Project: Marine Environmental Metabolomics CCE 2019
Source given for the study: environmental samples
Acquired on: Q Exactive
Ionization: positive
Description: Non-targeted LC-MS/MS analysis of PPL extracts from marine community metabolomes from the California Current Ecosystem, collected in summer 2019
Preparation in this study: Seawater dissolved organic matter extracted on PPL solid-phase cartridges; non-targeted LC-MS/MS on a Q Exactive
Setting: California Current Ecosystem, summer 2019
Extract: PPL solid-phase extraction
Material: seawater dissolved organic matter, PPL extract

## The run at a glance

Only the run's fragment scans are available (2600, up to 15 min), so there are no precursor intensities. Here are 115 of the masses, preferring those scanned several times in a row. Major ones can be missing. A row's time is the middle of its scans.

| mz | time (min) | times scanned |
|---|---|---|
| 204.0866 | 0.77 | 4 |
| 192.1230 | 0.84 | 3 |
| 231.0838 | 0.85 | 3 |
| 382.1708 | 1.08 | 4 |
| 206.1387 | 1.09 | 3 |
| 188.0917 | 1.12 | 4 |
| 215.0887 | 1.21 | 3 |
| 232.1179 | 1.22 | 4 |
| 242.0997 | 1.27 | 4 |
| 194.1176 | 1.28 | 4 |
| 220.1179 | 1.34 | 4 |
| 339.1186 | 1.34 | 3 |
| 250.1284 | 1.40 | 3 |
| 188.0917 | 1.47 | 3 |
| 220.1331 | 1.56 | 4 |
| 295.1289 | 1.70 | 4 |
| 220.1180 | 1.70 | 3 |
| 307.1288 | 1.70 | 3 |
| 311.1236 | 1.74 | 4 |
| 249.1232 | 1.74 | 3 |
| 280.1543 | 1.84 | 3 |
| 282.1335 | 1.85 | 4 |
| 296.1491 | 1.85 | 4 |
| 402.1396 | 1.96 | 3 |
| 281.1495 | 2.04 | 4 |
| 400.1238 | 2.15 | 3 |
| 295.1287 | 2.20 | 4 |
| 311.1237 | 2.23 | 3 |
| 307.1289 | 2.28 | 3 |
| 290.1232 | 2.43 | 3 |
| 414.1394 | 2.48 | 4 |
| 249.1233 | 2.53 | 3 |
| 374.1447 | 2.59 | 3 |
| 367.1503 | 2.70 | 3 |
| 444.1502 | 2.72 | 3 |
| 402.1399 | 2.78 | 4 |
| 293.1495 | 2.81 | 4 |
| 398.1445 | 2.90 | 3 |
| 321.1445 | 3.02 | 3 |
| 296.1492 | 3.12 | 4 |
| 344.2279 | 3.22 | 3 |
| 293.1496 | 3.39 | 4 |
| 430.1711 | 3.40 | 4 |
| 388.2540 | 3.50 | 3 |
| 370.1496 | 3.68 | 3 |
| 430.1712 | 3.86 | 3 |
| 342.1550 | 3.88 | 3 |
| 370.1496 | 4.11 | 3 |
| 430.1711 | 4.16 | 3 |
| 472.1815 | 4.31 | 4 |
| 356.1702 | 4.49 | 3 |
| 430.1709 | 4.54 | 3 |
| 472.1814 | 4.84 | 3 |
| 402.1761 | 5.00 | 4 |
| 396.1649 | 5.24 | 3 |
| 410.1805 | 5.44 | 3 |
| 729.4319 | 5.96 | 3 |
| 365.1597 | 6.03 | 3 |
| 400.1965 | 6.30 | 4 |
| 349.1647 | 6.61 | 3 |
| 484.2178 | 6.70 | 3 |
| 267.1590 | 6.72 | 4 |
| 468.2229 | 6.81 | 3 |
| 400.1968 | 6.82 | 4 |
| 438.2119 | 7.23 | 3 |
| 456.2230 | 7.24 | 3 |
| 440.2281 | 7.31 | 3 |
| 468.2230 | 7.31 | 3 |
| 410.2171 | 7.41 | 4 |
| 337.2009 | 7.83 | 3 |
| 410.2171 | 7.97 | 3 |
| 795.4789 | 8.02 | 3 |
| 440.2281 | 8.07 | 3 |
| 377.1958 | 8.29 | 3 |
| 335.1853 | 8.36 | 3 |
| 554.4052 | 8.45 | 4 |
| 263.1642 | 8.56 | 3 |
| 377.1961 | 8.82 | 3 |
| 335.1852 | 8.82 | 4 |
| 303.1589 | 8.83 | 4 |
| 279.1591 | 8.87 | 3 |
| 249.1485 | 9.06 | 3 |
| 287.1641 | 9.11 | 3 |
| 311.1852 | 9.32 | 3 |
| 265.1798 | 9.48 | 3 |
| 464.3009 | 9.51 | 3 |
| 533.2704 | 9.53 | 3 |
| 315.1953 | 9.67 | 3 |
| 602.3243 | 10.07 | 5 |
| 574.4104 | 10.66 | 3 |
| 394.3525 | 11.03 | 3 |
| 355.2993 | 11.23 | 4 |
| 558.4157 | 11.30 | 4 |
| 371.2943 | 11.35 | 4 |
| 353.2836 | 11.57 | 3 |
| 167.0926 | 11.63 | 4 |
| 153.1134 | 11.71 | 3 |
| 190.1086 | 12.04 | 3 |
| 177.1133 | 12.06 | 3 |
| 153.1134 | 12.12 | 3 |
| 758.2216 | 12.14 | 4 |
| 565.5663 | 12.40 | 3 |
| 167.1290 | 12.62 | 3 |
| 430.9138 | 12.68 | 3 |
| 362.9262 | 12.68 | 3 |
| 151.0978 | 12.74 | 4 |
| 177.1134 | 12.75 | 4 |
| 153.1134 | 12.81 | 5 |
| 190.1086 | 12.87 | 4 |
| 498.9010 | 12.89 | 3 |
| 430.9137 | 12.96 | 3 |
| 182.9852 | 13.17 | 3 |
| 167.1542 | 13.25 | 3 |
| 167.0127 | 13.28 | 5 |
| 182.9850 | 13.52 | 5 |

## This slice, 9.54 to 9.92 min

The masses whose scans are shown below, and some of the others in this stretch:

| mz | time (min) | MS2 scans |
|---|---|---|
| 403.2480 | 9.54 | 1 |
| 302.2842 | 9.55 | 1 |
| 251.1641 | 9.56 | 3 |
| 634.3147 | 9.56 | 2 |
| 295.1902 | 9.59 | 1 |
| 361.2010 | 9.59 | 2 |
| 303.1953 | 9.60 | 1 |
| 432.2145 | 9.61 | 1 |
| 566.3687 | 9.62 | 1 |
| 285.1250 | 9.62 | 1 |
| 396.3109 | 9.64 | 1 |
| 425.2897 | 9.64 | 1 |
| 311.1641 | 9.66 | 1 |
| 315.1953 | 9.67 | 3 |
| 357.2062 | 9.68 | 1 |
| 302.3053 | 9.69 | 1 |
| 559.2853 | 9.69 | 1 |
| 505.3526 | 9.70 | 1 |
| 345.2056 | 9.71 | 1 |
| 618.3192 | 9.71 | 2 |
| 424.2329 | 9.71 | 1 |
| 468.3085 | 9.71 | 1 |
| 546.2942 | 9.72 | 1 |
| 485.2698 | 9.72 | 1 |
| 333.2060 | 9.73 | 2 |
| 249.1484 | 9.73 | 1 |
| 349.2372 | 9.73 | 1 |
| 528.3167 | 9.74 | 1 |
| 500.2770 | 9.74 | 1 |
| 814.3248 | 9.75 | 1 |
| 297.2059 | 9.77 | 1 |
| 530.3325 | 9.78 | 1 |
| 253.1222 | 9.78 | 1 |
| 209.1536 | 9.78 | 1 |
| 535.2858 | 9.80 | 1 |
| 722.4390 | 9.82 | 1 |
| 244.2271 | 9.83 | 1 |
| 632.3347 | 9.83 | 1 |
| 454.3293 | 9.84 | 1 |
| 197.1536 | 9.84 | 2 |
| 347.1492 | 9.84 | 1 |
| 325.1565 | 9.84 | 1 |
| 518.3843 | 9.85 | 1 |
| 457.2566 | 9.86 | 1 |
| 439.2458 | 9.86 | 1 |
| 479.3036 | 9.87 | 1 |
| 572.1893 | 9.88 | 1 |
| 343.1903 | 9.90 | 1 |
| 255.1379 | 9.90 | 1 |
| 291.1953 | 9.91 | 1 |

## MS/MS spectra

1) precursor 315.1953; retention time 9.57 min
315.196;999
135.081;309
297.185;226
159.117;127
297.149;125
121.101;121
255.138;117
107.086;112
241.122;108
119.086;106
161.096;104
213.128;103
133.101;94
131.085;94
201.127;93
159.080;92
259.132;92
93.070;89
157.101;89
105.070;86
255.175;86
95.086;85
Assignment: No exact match. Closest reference: 7-hydroxy-10-(hydroxymethyl)-4,8,11,15-tetramethylbicyclo[11.2.0]pentadeca-4,8,14-trien-6-one, CC1=CC(=O)C(O)C(C)=CC(CO)C(C)CC2C=C(C)C2CC1 ([M+H-H2O]+ 301.2162), shifted by +13.9793 (+O -H2). That gives C20H27O3+. The formula is firmer than the structure.

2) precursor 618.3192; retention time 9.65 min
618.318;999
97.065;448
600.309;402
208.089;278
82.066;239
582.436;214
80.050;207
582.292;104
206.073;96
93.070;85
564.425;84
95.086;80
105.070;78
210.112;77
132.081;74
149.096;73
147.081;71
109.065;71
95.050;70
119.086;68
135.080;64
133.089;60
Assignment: Losses from the precursor: H2O to 600.309. By mass alone: 97.065 C6H9O+, 95.086 C7H11+, 93.070 C7H9+, 82.066 C5H8N+, 80.050 C5H6N+. Formula candidates: C33H49NO8P+, score 0.84; C34H49ClNO7+, score 0.09. The first would be C33H48NO8P as [M+H]+.

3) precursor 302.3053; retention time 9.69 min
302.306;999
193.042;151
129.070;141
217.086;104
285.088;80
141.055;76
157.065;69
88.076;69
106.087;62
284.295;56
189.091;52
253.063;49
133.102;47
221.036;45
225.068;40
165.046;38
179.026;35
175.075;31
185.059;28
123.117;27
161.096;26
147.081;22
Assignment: Losses from the precursor: H2O to 284.295. Assigned product ions: 284.295 C18H38NO+, 123.117 C9H15+. Composition C18H40NO2+; not identified further.

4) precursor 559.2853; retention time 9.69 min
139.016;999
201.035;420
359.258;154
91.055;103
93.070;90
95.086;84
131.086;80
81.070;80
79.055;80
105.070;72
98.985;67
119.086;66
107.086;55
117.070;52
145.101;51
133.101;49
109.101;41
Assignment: Tentative composition C28H48O7PS+. Confidence 0.85.

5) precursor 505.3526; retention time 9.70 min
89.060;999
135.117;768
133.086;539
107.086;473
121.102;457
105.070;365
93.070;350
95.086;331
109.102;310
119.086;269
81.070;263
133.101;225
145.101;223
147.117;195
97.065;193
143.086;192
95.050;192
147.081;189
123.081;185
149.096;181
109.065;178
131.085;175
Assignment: Tentative composition C30H49O6+. Confidence 0.82.

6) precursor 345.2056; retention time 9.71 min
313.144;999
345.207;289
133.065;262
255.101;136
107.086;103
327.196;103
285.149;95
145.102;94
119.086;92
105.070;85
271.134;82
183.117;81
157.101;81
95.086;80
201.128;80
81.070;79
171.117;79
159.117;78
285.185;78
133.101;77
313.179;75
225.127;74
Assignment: Losses from the precursor: H2O to 327.196. Composition C21H29O4+; not identified further. Much of the strong signal is not assigned to this ion.

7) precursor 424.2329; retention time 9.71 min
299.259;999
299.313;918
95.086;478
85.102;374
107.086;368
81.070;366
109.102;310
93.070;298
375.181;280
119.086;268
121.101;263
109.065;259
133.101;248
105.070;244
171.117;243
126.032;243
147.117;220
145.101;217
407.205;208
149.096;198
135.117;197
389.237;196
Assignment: C22H34NO7+; most likely C22H30O7 as [M+NH4]+. No structure assigned. A better scan would help confirm this. Confidence 0.93.

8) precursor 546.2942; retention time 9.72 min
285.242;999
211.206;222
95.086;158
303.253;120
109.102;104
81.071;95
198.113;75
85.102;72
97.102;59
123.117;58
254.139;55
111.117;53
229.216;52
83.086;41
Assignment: Assigned product ions: 285.242 C17H33O3+, 211.206 C14H27O+. Tentatively the lipid SQMG 14:0 (C23H44O11S, [M+NH4]+). Confidence 0.65.

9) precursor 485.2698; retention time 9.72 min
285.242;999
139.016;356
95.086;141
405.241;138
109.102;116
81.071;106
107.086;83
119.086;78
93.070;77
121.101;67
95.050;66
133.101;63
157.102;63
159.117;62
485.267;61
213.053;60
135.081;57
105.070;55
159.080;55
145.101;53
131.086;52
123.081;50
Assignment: By mass alone: 119.086 C9H11+, 109.102 C8H13+, 107.086 C8H11+, 95.086 C7H11+, 81.071 C6H9+.

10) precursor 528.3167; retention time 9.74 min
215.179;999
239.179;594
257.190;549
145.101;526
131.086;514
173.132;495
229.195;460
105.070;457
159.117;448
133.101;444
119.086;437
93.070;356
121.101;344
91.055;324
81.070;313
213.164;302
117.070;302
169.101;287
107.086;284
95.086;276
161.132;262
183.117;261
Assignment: Fragment formulas: 257.190 C18H25O+, 239.179 C18H23+, 215.179 C16H23+. Tentative composition C27H46NO9+. Confidence 0.60.

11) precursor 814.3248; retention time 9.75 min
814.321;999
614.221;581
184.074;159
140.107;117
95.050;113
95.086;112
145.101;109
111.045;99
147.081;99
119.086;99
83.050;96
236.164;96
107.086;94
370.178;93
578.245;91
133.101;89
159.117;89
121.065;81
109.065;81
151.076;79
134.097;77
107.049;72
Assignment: By mass alone: 119.086 C9H11+, 111.045 C6H7O2+, 107.086 C8H11+, 95.086 C7H11+, 83.050 C5H7O+.

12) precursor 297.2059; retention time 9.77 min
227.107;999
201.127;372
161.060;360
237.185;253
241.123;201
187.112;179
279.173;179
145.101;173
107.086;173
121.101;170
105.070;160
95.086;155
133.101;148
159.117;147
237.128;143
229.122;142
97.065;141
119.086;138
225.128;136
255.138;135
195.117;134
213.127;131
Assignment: Losses from the precursor: C2H4O2 to 237.185. Tentative composition C17H29O4+. Confidence 0.82.

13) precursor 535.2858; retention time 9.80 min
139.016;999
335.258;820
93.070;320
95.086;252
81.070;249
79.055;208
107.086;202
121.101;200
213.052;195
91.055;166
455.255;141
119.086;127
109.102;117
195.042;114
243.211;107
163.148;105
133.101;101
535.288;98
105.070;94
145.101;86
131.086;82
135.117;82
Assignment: C27H44NaO9+; most likely C27H44O9 as [M+Na]+. No structure assigned. Another ion of the same compound would help confirm this. Confidence 0.82.

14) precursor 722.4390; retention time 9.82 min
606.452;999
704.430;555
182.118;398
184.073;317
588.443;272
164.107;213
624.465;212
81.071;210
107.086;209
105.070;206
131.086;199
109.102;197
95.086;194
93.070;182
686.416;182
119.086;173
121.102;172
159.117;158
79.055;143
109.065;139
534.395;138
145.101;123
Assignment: Losses from the precursor: H2O to 704.430, H3PO4 to 624.465. By mass alone: 131.086 C10H11+, 109.102 C8H13+, 107.086 C8H11+, 105.070 C8H9+, 81.071 C6H9+. Formula candidates: C40H65ClNO8+, score 0.11.

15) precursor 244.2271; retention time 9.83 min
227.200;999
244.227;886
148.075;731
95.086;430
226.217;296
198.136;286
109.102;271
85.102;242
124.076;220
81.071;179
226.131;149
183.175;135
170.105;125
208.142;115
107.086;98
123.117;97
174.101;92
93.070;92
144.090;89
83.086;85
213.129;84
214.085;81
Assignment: Losses from the precursor: NH3 to 227.200, H2O to 226.217. Composition C14H30NO2+; not identified further. A better scan would help confirm this. Confidence 0.95.

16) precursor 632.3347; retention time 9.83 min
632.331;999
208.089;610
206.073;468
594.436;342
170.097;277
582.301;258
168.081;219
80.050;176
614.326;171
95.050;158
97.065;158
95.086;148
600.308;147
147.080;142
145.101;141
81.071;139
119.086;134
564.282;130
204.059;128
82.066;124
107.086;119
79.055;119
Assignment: Losses from the precursor: H2O to 614.326. By mass alone: 170.097 C12H12N+, 97.065 C6H9O+, 95.086 C7H11+, 95.050 C6H7O+, 80.050 C5H6N+.

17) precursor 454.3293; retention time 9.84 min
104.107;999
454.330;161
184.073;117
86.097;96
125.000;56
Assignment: Assigned product ions: 184.073 C5H15NO4P+, 125.000 C2H6O4P+, 104.107 C5H14NO+, 86.097 C5H12N+. Probably LPC O-14:0, C22H48NO6P, as [M+H]+. Confidence 0.74.

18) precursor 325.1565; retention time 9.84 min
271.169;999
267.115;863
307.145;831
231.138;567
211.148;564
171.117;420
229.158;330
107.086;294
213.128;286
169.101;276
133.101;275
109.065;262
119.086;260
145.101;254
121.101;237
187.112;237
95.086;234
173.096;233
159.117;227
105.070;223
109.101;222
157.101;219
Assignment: By mass alone: 171.117 C13H15+, 169.101 C13H13+, 119.086 C9H11+, 109.065 C7H9O+, 107.086 C8H11+.

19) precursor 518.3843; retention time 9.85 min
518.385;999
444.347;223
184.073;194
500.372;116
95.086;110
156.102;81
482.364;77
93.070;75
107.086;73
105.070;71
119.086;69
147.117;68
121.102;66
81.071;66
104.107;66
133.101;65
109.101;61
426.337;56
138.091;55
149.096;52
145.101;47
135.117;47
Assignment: Losses from the precursor: 2 H2O to 482.364. By mass alone: 156.102 C8H14NO2+, 107.086 C8H11+, 105.070 C8H9+, 95.086 C7H11+, 93.070 C7H9+.

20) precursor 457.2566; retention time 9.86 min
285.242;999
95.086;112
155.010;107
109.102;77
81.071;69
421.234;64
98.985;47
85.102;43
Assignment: Probably LPG 14:0, C20H41O9P, as [M+H]+. Confidence 0.86.

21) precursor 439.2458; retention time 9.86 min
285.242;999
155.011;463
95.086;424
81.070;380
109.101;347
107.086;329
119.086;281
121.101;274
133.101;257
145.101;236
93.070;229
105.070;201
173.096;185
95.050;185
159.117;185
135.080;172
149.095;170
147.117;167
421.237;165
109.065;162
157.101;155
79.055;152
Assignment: Elutes with scan 20, and together they fit one molecule, C20H41O9P, as [M+H]+ there and [M+H-H2O]+ here. Losses from the precursor: H2O to 421.237. Tentatively the lipid LPG 14:0 (C20H41O9P, [M+H-H2O]+). Confidence 0.69.

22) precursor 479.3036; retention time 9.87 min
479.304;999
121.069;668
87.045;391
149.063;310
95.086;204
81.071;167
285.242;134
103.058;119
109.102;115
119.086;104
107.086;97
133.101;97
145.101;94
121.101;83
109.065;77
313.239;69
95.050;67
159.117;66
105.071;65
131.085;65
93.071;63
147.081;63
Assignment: By mass alone: 119.086 C9H11+, 109.102 C8H13+, 95.086 C7H11+, 87.045 C4H7O2+, 81.071 C6H9+. Formula candidates: C24H47O7S+, score 0.83. The first would be C24H46O7S as [M+H]+.

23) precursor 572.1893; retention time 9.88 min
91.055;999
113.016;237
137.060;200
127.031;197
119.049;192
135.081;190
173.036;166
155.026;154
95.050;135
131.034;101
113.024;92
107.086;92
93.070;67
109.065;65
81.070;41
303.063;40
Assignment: By mass alone: 135.081 C9H11O+, 131.034 C5H7O4+, 113.024 C5H5O3+, 95.050 C6H7O+, 91.055 C7H7+. Often a marker: 91.055 (benzyl or tropylium); isomers are possible. Formula candidates: C25H35NO12P+, score 0.22.

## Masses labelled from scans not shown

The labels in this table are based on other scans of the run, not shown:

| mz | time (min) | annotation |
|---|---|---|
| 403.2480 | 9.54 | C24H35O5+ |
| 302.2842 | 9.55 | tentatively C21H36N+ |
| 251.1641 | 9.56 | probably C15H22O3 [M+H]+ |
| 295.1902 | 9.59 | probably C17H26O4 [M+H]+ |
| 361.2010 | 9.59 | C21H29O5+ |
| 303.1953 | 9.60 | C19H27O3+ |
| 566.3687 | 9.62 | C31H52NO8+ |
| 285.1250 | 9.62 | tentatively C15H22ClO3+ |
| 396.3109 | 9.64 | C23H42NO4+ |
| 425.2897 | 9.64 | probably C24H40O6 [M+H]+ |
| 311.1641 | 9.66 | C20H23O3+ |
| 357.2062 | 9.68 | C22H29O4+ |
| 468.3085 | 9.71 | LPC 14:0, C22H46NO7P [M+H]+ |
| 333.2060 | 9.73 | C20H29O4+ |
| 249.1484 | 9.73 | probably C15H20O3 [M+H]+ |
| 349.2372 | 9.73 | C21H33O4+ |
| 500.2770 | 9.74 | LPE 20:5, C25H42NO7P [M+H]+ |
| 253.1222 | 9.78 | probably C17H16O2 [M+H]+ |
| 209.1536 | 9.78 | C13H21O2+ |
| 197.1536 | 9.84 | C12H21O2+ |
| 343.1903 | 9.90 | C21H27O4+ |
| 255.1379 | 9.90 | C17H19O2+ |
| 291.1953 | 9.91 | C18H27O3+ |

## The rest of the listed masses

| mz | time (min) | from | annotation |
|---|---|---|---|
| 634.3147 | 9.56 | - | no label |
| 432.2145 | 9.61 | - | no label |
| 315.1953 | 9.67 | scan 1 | C20H27O3+ |
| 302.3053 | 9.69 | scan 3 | probably C18H40NO2+ |
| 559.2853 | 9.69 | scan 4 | tentatively C28H48O7PS+ |
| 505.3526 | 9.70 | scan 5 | tentatively C30H49O6+ |
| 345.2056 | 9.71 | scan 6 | probably C21H29O4+ (the spectrum may be mixed) |
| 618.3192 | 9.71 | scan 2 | no label |
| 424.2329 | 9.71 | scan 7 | probably C22H30O7 [M+NH4]+ |
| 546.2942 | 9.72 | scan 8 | tentatively SQMG 14:0, C23H44O11S [M+NH4]+ |
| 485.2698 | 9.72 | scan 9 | no label |
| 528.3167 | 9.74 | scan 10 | tentatively C27H46NO9+ |
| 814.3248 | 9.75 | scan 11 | no label |
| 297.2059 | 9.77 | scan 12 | tentatively C17H29O4+ |
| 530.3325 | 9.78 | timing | probably [M+NH4]+ of the molecule that gives 535.2858 (C27H44O9) |
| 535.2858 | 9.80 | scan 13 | probably C27H44O9 [M+Na]+ |
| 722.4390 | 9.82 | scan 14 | no label |
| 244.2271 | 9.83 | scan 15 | probably C14H30NO2+ |
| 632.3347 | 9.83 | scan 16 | no label |
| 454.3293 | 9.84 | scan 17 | likely LPC O-14:0, C22H48NO6P [M+H]+ |
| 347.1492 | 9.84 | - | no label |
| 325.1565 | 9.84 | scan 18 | no label |
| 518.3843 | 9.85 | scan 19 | no label |
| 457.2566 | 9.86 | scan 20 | likely LPG 14:0, C20H41O9P [M+H]+ |
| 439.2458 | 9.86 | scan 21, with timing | probably [M+H-H2O]+ of the molecule that gives 457.2566 (likely LPG 14:0) |
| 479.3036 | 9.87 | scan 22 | no label |
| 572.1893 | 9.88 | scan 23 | no label |

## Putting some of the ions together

- At 9.80 min, 2 masses probably come from one molecule, C27H44O9: 535.2858 [M+Na]+ and 530.3325 [M+NH4]+.
- At 9.86 min, 2 masses probably come from one molecule, likely LPG 14:0 (C20H41O9P): 457.2566 [M+H]+ and 439.2458 [M+H-H2O]+.